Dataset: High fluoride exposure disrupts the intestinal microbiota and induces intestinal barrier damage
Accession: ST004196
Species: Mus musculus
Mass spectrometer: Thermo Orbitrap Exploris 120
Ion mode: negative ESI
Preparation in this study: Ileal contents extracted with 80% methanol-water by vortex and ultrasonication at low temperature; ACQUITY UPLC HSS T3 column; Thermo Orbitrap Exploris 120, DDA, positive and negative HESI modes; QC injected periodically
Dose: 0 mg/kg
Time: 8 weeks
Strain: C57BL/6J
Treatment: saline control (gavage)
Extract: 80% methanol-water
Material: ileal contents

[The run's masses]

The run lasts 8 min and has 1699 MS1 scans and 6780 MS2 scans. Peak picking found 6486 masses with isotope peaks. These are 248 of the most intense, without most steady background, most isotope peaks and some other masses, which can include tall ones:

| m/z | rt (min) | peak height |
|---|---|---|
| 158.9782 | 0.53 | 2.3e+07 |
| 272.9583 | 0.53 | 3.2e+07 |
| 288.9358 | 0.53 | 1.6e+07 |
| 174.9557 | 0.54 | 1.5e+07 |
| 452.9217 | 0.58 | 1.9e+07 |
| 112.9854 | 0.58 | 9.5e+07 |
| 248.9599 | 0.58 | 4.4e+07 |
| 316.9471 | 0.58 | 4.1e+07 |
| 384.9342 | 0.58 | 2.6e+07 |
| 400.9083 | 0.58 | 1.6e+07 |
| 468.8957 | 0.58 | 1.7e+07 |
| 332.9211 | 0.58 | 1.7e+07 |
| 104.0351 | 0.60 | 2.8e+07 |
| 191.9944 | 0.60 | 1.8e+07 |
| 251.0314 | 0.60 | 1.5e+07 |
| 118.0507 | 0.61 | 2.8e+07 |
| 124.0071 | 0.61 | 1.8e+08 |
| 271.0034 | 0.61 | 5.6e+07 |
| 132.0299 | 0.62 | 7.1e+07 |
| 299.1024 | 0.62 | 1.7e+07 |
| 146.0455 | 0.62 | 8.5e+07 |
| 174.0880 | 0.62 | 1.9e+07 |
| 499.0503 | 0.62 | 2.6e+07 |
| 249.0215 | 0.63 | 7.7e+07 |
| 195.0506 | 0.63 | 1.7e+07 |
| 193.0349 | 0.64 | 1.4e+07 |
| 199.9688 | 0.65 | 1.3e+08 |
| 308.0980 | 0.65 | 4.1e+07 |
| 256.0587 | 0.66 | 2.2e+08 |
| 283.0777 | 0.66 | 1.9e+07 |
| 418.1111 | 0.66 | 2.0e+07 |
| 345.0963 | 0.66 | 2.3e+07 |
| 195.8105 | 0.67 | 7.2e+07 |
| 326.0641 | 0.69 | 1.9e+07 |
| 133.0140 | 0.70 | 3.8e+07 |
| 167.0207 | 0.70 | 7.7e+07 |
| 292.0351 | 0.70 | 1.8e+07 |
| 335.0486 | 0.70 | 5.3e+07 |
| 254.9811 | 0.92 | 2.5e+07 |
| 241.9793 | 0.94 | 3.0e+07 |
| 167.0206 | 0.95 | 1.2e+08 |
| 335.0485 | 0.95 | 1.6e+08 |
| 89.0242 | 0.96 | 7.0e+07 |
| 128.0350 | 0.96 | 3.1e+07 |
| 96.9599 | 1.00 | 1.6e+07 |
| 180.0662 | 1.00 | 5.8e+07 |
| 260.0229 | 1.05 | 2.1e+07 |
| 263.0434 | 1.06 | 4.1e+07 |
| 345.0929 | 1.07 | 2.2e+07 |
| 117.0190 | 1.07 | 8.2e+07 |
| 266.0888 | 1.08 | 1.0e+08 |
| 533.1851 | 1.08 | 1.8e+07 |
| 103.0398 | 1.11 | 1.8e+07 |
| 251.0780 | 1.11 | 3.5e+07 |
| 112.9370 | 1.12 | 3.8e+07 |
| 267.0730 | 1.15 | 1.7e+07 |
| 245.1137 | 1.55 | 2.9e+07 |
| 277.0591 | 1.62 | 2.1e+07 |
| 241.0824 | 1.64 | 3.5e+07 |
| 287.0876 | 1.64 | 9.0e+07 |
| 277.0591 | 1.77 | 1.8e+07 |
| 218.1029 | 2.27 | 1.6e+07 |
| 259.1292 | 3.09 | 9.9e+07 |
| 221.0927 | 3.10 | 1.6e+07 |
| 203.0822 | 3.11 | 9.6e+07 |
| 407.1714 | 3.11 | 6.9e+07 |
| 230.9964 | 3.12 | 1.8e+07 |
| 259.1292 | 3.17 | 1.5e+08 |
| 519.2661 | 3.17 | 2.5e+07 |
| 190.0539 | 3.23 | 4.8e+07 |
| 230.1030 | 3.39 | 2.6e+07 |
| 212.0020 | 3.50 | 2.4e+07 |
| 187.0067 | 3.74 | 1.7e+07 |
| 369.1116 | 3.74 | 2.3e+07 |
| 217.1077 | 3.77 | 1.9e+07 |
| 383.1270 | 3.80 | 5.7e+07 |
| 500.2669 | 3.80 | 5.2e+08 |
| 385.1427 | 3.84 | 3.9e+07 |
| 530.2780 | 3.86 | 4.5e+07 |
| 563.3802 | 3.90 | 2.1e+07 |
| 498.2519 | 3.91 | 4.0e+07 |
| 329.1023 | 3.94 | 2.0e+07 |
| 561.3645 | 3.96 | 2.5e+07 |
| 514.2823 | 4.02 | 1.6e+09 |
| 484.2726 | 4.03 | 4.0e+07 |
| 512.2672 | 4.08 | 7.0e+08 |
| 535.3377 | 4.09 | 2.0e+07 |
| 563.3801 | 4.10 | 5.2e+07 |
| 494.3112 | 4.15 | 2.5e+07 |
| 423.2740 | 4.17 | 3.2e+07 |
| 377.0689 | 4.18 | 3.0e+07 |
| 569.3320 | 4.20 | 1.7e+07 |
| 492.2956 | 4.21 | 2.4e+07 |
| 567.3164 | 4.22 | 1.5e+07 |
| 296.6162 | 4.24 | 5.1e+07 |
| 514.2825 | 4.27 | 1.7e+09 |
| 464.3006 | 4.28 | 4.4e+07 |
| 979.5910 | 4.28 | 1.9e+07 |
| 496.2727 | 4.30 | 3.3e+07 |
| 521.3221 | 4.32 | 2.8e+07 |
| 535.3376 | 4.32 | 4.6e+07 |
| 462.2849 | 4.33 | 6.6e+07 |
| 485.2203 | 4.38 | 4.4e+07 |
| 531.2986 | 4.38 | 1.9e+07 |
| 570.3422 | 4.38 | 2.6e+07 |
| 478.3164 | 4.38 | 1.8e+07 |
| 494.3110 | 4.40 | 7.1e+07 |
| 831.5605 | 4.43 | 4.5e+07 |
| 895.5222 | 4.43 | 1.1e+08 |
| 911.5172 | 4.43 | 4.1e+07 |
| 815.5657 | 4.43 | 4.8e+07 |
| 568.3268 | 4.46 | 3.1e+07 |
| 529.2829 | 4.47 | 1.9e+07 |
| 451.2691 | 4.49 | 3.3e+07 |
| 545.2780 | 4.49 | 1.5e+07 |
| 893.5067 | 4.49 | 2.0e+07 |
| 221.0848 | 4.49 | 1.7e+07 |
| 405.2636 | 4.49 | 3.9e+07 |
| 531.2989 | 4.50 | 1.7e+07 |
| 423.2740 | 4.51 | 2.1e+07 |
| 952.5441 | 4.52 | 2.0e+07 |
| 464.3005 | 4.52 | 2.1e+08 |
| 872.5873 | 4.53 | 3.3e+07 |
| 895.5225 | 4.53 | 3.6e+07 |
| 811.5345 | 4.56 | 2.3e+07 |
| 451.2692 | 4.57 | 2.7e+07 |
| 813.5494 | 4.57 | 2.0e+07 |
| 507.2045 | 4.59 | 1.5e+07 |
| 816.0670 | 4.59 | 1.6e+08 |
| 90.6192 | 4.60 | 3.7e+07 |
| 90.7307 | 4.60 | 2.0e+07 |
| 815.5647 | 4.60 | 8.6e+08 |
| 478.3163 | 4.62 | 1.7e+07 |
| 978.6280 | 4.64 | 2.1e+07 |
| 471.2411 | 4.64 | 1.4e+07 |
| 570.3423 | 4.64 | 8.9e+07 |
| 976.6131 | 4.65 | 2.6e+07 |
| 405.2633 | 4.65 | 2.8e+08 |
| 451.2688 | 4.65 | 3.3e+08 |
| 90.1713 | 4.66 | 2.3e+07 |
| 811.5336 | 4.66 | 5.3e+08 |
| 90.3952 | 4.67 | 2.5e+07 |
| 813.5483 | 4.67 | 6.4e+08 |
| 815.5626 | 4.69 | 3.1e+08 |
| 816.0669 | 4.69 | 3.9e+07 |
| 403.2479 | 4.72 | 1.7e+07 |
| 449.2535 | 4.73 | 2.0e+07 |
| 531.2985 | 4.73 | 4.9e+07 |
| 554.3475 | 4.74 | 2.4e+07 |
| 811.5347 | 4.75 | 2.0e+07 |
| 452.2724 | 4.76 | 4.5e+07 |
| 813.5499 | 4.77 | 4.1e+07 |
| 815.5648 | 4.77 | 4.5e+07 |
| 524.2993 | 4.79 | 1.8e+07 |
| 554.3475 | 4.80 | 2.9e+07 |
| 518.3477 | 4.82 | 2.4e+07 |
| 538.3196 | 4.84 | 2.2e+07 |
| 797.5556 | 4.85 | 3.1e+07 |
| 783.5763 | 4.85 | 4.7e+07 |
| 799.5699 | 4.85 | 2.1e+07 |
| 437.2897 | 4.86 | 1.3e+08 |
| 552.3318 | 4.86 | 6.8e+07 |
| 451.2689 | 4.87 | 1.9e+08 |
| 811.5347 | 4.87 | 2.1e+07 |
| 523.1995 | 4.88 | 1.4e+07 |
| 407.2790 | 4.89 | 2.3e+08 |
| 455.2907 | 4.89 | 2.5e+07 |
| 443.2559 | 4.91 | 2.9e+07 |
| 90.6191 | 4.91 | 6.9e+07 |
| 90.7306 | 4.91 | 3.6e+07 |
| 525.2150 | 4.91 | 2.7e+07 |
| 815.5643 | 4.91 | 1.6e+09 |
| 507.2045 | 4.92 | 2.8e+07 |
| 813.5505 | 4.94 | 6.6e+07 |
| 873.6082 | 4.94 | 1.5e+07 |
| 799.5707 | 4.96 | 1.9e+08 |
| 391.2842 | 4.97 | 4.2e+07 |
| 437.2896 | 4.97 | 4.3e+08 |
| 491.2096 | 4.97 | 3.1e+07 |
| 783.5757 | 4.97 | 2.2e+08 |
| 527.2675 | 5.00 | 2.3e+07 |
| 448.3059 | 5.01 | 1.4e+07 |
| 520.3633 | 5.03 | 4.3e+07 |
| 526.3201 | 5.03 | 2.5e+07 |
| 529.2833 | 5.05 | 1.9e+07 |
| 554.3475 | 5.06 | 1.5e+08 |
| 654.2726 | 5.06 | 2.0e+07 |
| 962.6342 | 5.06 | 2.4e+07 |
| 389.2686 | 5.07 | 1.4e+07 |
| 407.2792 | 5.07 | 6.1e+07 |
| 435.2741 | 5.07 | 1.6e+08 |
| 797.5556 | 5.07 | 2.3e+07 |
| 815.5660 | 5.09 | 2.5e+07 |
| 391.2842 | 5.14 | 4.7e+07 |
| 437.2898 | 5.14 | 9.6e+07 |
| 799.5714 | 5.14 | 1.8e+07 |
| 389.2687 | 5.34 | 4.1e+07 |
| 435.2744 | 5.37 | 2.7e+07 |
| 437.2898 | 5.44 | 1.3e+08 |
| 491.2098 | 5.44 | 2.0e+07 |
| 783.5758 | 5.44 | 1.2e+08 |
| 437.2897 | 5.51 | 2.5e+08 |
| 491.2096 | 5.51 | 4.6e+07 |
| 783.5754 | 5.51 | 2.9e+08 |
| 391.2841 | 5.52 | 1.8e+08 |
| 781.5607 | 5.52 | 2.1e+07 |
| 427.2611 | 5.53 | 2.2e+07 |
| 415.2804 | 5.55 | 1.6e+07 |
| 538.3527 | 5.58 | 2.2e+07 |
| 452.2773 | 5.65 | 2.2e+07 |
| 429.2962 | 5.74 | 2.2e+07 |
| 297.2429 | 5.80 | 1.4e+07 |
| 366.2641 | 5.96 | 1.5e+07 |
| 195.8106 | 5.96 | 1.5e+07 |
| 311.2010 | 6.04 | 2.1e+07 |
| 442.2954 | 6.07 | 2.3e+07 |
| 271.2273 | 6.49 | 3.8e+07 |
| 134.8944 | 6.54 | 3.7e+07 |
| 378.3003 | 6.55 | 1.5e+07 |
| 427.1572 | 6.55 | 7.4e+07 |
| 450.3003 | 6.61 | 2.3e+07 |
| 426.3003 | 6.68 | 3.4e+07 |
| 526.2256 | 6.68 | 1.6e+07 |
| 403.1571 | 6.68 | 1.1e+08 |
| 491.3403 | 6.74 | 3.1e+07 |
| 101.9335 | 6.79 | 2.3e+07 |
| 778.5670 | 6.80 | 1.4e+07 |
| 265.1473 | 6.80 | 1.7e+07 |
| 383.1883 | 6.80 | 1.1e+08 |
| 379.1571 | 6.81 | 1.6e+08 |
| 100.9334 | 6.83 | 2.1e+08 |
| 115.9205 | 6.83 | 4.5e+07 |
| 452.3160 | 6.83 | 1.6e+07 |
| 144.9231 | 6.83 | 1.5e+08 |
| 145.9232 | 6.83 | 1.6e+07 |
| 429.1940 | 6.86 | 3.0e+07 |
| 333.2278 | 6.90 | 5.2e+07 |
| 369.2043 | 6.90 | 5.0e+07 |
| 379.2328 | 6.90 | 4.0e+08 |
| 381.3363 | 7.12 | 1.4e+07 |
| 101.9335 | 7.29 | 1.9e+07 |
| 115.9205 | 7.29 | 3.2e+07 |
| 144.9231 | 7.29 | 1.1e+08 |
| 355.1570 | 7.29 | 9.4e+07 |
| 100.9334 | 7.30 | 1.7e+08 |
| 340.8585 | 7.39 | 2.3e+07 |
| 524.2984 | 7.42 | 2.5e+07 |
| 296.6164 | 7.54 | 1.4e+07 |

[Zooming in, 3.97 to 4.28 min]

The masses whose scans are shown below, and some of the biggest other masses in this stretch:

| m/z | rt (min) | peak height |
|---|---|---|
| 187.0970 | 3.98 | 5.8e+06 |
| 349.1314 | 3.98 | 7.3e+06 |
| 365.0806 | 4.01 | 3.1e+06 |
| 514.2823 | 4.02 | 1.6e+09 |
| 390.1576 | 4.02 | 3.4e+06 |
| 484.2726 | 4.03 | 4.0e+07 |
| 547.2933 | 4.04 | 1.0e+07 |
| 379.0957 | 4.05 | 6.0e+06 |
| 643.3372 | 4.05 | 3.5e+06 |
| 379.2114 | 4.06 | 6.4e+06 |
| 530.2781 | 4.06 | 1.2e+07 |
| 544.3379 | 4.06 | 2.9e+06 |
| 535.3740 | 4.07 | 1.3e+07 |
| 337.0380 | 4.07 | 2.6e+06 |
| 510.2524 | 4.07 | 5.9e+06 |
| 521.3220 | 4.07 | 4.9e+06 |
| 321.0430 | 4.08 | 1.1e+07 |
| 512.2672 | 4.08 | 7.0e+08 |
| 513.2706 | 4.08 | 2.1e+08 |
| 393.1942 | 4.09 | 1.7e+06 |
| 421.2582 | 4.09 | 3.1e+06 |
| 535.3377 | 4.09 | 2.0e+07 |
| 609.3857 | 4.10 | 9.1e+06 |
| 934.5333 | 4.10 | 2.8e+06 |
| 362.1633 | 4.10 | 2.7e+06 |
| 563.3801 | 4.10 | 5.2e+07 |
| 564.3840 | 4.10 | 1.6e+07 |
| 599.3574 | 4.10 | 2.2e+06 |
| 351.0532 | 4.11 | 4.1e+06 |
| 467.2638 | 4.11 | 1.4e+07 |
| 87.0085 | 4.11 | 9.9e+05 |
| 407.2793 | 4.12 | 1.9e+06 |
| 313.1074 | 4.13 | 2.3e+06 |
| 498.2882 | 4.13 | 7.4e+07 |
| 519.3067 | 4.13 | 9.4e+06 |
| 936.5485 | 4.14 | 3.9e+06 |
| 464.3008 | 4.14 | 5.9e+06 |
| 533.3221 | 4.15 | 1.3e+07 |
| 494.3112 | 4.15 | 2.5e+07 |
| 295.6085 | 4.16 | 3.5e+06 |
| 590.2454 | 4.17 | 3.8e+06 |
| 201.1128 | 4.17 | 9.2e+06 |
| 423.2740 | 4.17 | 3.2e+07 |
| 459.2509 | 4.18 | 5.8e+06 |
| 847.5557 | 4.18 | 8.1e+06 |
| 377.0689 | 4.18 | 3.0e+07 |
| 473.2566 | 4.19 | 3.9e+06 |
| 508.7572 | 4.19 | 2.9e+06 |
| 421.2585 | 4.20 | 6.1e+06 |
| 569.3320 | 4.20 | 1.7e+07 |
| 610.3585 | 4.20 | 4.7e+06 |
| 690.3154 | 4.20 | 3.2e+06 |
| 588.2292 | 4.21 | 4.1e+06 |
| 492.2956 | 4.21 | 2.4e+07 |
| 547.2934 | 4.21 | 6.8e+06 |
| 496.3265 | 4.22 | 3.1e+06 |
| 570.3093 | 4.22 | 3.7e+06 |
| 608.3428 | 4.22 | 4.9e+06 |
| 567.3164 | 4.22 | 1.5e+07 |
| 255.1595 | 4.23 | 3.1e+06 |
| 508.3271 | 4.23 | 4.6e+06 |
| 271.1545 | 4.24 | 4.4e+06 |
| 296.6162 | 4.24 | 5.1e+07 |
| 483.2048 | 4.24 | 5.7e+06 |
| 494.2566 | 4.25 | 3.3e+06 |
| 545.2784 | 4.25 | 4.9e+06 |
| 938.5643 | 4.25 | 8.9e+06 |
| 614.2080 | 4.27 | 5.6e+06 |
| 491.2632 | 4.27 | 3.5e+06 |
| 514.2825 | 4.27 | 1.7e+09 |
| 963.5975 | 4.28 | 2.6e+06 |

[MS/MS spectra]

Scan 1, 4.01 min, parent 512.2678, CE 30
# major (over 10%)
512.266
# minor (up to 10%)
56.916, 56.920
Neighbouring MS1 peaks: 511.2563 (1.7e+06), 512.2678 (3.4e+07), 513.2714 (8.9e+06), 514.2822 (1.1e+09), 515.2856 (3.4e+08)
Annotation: Ion formula probably C26H42NO7S-. This ion alone may not settle the call.

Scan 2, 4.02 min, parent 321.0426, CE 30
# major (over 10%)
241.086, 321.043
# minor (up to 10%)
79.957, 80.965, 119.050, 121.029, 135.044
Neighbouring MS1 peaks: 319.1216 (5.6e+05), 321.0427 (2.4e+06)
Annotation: Likely formula C15H14O6S ([M-H]-, ion C15H13O6S-).
Annotated peaks:
- 321.043: precursor
- 241.086: C15H13O3-
- 121.029: C7H5O2-
- 80.965: HO3S-
Chance of each structure for C15H14O6S [M-H]-:
- O=S(=O)(O)Oc1ccc(C2COc3cc(O)ccc3C2)cc1 (0.44)
- O=S(=O)(O)Oc1ccc2c(c1)OCC(c1ccc(O)cc1)C2 (in silico) (0.03)
- not listed (0.53)

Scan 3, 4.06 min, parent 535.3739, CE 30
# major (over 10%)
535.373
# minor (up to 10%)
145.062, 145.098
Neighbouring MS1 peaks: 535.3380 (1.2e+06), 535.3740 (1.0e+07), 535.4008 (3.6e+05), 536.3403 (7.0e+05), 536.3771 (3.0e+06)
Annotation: Likely Lys-CA, CC(CCC(=O)NC(CCCCN)C(=O)O)C1CCC2C3C(O)CC4CC(O)CCC4(C)C3CC(O)C12C or a close isomer (C30H52N2O6, [M-H]-). Likely class: Steroids and steroid derivatives. This scan alone may not settle the call.
Annotated peaks:
- 535.373: precursor
- 145.098: C6H13N2O2-
- 145.062: C5H9N2O3-

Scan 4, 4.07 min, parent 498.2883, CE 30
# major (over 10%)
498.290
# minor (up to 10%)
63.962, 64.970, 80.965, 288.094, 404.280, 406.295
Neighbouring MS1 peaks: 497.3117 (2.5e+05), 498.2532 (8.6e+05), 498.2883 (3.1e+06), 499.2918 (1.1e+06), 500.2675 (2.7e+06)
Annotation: Likely formula C26H45NO6S ([M-H]-, ion C26H44NO6S-). Likely class: Steroids and steroid derivatives.
Annotated peaks:
- 498.290: precursor
- 406.295: C24H40NO4-
- 404.280: C24H38NO4-
- 80.965: HO3S-
- 64.970: HO2S-
Chance of each structure for C26H45NO6S [M-H]-:
- CC(CCC(=O)NCCS(=O)O)C1CCC2C3C(O)CC4CC(O)CCC4(C)C3CC(O)C12C (0.11)
- CCS(=O)(=O)NC1CC2CC(O)CCC2(C)C2CC(O)C3(C)C(C(C)CCC(=O)O)CCC3C12 (in silico) (0.04)
- not listed (0.85)

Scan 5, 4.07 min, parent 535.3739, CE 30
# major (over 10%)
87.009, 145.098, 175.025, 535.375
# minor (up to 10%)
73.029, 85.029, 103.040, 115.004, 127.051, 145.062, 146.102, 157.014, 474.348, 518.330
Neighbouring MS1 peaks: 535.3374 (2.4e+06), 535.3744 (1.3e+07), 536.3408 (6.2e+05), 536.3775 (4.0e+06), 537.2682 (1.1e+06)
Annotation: Likely Lys-CA, CC(CCC(=O)NC(CCCCN)C(=O)O)C1CCC2C3C(O)CC4CC(O)CCC4(C)C3CC(O)C12C or a close isomer (C30H52N2O6, [M-H]-).
Annotated peaks:
- 535.375: precursor
- 175.025: C6H7O6-
- 157.014: C6H5O5-
- 145.098: C6H13N2O2-
- 145.062: C5H9N2O3-
- 127.051: C5H7N2O2-
- 103.040: C4H7O3-
- 87.009: C3H3O3-
- 85.029: C4H5O2-
- 73.029: C3H5O2-

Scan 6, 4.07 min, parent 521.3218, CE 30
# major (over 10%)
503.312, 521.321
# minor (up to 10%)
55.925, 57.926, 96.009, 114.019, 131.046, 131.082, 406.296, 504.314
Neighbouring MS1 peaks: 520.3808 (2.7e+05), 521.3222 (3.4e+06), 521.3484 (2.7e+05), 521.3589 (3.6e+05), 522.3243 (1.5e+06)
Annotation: Likely Asn-CA, CC(CCC(=O)NC(CC(N)=O)C(=O)O)C1CCC2C3C(O)CC4CC(O)CCC4(C)C3CC(O)C12C or a close isomer (C28H46N2O7, [M-H]-).
Annotated peaks:
- 521.321: precursor
- 503.312: C28H43N2O6-
- 406.296: C24H40NO4-
- 131.046: C4H7N2O3-
- 114.019: C4H4NO3-
- 96.009: C4H2NO2-

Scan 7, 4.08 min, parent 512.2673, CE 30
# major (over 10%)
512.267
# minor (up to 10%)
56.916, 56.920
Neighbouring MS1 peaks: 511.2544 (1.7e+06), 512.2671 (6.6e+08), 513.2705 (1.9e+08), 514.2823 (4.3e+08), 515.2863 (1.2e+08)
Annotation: Ion formula probably C26H42NO7S-. This ion alone may not settle the call.

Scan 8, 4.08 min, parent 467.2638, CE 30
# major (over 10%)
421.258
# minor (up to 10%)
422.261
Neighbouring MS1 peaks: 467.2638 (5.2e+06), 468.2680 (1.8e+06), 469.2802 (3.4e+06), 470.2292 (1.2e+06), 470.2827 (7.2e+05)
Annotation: Ion formula C25H39O8-; adduct and structure open.
Annotated peaks:
- 421.258: C24H37O6-

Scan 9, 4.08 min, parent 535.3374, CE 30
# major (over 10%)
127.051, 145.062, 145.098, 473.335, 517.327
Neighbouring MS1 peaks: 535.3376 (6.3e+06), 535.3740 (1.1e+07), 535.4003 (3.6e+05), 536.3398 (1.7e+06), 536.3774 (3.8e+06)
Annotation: Likely Gln-CA, CC(CCC(=O)NC(CCC(N)=O)C(=O)O)C1CCC2C3C(O)CC4CC(O)CCC4(C)C3CC(O)C12C or a close isomer (C29H48N2O7, [M-H]-). Likely class: Steroids and steroid derivatives. The spectrum may be mixed.
Annotated peaks:
- 517.327: C29H45N2O6-
- 145.098: C6H13N2O2-
- 145.062: C5H9N2O3-
- 127.051: C5H7N2O2-

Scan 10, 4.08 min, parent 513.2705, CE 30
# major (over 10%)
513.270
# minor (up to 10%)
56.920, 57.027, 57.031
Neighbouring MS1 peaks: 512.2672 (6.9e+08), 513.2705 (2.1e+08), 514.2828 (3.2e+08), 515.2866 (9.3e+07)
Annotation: Ion formula C26H41O10-; adduct and structure open. This ion alone may not settle the call.

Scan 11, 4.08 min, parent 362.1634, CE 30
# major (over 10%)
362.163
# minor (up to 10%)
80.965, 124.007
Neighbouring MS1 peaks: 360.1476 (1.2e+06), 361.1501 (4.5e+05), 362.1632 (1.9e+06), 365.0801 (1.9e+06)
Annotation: Ion formula probably C16H28NO6S-.
Annotated peaks:
- 362.163: precursor
- 124.007: C2H6NO3S-
- 80.965: HO3S-

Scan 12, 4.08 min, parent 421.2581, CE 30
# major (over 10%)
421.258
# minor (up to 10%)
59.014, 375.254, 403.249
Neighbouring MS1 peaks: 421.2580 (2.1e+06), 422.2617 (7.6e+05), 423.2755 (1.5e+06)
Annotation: Elutes with scan 8, which has this ion among its fragments, so it may be a piece formed before the scan. From this scan alone: Ion formula C24H37O6-; adduct and structure open.
Annotated peaks:
- 421.258: precursor
- 403.249: C24H35O5-
- 375.254: C23H35O4-
- 59.014: C2H3O2-

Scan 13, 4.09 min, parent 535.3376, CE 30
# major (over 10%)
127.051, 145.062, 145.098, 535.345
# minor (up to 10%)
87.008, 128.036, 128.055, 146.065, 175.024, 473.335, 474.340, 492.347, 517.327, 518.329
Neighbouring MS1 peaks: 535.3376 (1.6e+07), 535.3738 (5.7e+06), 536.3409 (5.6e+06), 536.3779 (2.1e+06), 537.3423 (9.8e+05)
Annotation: Mass differences fit H2O to 517.327. Tentative formulas, best first: C29H47N2O7-, score 0.89. Top candidate: [M-H]- of C29H48N2O7. Assuming C29H47N2O7-: assigned ions: 517.327 C29H45N2O6-, 175.024 C6H7O6-, 145.098 C6H13N2O2-, 145.062 C5H9N2O3-, 128.036 C5H6NO3-, 127.051 C5H7N2O2-, 87.008 C3H3O3-. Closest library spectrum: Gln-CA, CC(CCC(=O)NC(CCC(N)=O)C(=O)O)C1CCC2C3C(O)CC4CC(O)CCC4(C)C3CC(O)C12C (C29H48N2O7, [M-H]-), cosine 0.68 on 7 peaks; too weak to name it.

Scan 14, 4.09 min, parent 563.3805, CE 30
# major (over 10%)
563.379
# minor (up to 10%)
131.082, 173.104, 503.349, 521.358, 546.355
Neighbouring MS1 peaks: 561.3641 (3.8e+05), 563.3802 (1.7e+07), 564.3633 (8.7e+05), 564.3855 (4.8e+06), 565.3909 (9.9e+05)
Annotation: Likely Arg-CA, CC(CCC(=O)NC(CCCNC(=N)N)C(=O)O)C1CCC2C3C(O)CC4CC(O)CCC4(C)C3CC(O)C12C or a close isomer (C30H52N4O6, [M-H]-). Likely class: Steroids and steroid derivatives.
Annotated peaks:
- 563.379: precursor
- 546.355: C30H48N3O6-
- 521.358: C29H49N2O6-
- 503.349: C29H47N2O5-
- 173.104: C6H13N4O2-
- 131.082: C5H11N2O2-

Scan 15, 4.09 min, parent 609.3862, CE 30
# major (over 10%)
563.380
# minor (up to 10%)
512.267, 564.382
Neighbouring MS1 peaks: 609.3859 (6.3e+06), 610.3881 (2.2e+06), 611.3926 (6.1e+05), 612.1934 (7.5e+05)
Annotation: Comes out with scan 14, and the two masses fit one molecule, C30H52N4O6, as [M-H]- there and [M+HCOO]- here. That would make the ion C31H53N4O8-.
Annotated peaks:
- 563.380: C30H51N4O6-

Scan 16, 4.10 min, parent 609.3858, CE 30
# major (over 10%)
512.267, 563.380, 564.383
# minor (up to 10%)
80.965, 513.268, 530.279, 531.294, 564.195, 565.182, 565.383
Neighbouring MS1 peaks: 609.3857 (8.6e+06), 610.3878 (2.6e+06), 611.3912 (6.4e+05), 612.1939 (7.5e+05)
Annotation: Elutes with scan 14, and the two masses fit one molecule, C30H52N4O6, as [M-H]- there and [M+HCOO]- here. So this ion is probably C31H53N4O8-.

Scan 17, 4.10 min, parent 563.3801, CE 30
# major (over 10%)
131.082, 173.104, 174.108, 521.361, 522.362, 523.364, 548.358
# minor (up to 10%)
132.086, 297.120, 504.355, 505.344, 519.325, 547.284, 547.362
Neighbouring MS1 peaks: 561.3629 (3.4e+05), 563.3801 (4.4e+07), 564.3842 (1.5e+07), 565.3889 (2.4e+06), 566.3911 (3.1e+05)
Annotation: Ion formula C30H51N4O6-; adduct and structure open.

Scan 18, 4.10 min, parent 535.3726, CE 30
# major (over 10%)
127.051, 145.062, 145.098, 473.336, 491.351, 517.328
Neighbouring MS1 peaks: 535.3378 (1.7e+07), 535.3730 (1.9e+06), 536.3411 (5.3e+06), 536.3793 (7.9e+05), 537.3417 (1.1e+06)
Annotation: Likely Lys-CA, CC(CCC(=O)NC(CCCCN)C(=O)O)C1CCC2C3C(O)CC4CC(O)CCC4(C)C3CC(O)C12C or a close isomer (C30H52N2O6, [M-H]-). This scan alone may not settle the call. The spectrum may be mixed.
Annotated peaks:
- 473.336: C28H45N2O4-
- 145.098: C6H13N2O2-
- 145.062: C5H9N2O3-
- 127.051: C5H7N2O2-

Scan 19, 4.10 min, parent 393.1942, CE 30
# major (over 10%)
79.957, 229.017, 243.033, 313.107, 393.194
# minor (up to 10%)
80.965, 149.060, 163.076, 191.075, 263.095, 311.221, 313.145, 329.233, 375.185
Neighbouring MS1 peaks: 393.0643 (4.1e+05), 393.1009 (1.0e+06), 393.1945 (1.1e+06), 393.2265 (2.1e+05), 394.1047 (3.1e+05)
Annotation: Ion formula C18H33O7S-; adduct and structure open. This scan alone may not settle the call. The spectrum may be mixed.

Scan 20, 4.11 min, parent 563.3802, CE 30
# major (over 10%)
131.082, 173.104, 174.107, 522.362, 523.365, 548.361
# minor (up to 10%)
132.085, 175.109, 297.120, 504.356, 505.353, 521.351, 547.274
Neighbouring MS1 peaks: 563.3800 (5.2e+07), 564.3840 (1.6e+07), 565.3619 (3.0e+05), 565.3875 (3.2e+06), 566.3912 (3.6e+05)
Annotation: Ion formula C30H51N4O6-; adduct and structure open.

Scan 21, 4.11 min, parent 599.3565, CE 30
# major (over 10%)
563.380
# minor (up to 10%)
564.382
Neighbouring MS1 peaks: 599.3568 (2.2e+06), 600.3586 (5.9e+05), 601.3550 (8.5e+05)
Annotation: Appears at about the same time as scan 14, and the two masses fit one molecule, C30H52N4O6, as [M-H]- there and [M+Cl]- here. That would make the ion C30H52ClN4O6-.
Annotated peaks:
- 563.380: C30H51N4O6-

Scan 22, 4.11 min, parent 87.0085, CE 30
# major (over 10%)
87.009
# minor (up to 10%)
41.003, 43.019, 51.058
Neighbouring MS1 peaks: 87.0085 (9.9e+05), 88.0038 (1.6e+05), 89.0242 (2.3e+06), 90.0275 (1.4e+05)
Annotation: Ion formula C3H3O3-; adduct and structure open.
Annotated peaks:
- 87.009: precursor
- 43.019: C2H3O-
- 41.003: C2HO-

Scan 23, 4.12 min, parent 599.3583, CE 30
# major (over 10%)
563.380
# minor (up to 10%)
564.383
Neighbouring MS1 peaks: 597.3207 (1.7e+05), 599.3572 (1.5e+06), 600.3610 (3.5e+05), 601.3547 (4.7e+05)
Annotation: Comes out with scan 14, and the two masses fit one molecule, C30H52N4O6, as [M-H]- there and [M+Cl]- here. So this ion is probably C30H52ClN4O6-.
Annotated peaks:
- 563.380: C30H51N4O6-

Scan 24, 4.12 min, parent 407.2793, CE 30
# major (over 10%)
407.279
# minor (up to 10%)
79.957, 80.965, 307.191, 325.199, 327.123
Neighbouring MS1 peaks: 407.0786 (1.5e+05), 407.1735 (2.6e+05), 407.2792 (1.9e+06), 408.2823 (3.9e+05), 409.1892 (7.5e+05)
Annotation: Ion formula probably C24H39O5-.

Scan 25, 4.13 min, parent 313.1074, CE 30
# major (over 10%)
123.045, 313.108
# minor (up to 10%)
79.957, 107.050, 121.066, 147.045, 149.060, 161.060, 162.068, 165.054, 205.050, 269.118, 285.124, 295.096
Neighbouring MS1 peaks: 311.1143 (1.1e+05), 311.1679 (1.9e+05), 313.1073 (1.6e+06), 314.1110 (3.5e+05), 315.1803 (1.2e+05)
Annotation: Ion formula C18H17O5-; adduct and structure open.
Annotated peaks:
- 313.108: precursor
- 295.096: C18H15O4-
- 269.118: C17H17O3-
- 205.050: C11H9O4-
- 161.060: C10H9O2-
- 149.060: C9H9O2-
- 147.045: C9H7O2-
- 123.045: C7H7O2-
- 121.066: C8H9O-
- 107.050: C7H7O-

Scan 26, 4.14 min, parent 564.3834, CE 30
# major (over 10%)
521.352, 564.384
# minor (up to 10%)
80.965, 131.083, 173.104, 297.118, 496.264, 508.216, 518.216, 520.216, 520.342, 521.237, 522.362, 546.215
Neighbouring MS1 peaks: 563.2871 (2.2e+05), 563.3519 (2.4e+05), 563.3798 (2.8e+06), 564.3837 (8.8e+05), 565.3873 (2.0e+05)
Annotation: Ion formula C30H51N4O6-; adduct and structure open. The selected precursor is its M+1 isotope peak.

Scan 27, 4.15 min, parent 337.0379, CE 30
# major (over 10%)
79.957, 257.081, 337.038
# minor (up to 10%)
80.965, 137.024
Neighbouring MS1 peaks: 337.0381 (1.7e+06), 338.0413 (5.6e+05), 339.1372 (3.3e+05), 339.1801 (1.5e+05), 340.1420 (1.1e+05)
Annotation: Likely formula C15H14O7S ([M-H]-, ion C15H13O7S-).
Annotated peaks:
- 337.038: precursor
- 257.081: C15H13O4-
- 80.965: HO3S-

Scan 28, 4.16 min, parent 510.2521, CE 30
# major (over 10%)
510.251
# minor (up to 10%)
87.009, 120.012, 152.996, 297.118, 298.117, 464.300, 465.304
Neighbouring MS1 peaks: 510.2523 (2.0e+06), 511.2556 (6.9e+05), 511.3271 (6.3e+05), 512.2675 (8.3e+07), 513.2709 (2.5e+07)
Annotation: Ion formula probably C26H40NO7S-. This ion alone may not settle the call.

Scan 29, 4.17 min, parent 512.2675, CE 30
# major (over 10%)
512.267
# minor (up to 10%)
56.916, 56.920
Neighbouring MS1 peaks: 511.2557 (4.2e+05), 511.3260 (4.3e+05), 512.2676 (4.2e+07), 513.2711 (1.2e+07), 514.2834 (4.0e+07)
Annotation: Ion formula probably C26H42NO7S-. This ion alone may not settle the call.

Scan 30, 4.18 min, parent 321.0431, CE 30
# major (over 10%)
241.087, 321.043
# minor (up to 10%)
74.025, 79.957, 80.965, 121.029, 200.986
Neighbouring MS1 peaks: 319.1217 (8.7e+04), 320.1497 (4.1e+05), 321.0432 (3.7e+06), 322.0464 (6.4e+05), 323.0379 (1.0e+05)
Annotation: Likely formula C15H14O6S ([M-H]-, ion C15H13O6S-).
Annotated peaks:
- 321.043: precursor
- 241.087: C15H13O3-
- 200.986: C7H5O5S-
- 121.029: C7H5O2-
- 80.965: HO3S-
Chance of each structure for C15H14O6S [M-H]-:
- O=S(=O)(O)Oc1ccc(C2COc3cc(O)ccc3C2)cc1 (0.44)
- O=S(=O)(O)Oc1ccc2c(c1)OCC(c1ccc(O)cc1)C2 (in silico) (0.03)
- not listed (0.53)

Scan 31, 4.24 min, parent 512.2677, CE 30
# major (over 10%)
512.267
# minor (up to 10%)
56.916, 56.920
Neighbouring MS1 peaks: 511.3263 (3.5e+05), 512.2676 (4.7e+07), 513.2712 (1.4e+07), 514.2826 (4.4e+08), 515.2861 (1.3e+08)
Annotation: Ion formula probably C26H42NO7S-. This ion alone may not settle the call.

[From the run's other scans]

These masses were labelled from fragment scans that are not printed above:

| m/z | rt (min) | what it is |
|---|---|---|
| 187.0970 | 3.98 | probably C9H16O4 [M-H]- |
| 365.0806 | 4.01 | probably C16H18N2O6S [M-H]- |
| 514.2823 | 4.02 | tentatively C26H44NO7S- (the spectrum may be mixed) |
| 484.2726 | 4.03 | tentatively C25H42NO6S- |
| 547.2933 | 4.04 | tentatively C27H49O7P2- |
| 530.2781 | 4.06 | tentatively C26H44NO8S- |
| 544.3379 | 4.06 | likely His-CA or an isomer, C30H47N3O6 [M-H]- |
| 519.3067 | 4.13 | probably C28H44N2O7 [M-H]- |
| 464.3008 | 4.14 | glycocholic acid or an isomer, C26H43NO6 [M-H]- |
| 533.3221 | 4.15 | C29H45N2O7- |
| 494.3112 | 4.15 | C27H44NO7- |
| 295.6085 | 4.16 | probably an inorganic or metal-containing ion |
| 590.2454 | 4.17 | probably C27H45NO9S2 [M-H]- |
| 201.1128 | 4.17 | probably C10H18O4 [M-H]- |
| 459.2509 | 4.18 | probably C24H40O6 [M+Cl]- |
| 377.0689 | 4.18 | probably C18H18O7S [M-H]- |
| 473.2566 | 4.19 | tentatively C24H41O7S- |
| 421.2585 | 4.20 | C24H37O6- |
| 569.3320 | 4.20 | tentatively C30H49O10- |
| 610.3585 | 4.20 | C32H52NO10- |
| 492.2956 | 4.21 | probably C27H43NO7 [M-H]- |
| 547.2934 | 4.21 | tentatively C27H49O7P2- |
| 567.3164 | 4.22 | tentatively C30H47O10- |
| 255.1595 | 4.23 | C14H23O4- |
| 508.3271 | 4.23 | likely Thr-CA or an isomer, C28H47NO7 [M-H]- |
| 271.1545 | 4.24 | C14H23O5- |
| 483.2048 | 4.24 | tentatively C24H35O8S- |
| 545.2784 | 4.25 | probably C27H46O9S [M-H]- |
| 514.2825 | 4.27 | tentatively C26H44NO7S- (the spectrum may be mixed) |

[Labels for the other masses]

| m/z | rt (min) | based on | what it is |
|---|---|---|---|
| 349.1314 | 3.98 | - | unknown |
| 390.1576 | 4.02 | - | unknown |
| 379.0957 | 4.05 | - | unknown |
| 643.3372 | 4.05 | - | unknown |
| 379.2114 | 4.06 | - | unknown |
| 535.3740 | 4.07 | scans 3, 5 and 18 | likely Lys-CA or an isomer, C30H52N2O6 [M-H]- |
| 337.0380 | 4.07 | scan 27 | probably C15H14O7S [M-H]- |
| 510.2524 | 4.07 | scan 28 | tentatively C26H40NO7S- |
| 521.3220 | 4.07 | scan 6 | likely Asn-CA or an isomer, C28H46N2O7 [M-H]- |
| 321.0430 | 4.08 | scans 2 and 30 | probably C15H14O6S [M-H]- |
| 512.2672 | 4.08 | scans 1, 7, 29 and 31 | tentatively C26H42NO7S- |
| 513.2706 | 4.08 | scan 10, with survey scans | probably an isotope peak of 512.2672, and not the ion that its scan alone suggests |
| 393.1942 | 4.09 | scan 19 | probably C18H33O7S- (the spectrum may be mixed) |
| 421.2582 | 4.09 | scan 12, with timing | C24H37O6-, probably an in-source fragment of the molecule that gives 467.2638 (C25H39O8-) |
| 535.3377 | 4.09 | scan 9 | likely Gln-CA or an isomer, C29H48N2O7 [M-H]- (the spectrum may be mixed) |
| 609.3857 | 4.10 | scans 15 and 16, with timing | probably [M+HCOO]- of the molecule that gives 563.3801 (likely Arg-CA or an isomer) |
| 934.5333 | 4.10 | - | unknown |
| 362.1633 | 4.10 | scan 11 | tentatively C16H28NO6S- |
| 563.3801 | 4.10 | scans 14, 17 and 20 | likely Arg-CA or an isomer, C30H52N4O6 [M-H]- |
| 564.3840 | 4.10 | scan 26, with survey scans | probably an isotope peak of 563.3801 |
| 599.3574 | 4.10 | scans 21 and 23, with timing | probably [M+Cl]- of the molecule that gives 563.3801 (likely Arg-CA or an isomer) |
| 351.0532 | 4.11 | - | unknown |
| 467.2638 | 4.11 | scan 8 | C25H39O8- |
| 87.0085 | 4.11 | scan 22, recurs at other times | C3H3O3- (perhaps background, or a peak's tail) |
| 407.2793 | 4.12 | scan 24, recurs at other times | tentatively C24H39O5- (perhaps background, or a peak's tail) |
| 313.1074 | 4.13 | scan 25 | C18H17O5- |
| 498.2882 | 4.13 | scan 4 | probably C26H45NO6S [M-H]- |
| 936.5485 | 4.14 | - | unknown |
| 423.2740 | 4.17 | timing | probably [M-H]- of the molecule that gives 459.2509 (C24H40O6) |
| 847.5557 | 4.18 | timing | probably [2M-H]- of the molecule that gives 459.2509 (C24H40O6) |
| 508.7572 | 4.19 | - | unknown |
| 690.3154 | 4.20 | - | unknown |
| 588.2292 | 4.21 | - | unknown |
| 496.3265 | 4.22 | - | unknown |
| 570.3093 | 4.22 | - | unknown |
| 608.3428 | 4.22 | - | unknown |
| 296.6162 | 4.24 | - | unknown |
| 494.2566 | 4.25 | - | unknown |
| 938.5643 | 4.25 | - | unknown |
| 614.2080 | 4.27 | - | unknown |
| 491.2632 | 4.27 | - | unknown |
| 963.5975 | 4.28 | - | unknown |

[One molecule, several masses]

- At 4.10 min, 3 masses probably come from one molecule, likely Arg-CA or an isomer (C30H52N4O6): 563.3801 [M-H]-, 609.3857 [M+HCOO]- and 599.3574 [M+Cl]-.
- At 4.18 min, 3 masses probably come from one molecule, C24H40O6: 459.2509 [M+Cl]-, 423.2740 [M-H]- and 847.5557 [2M-H]-.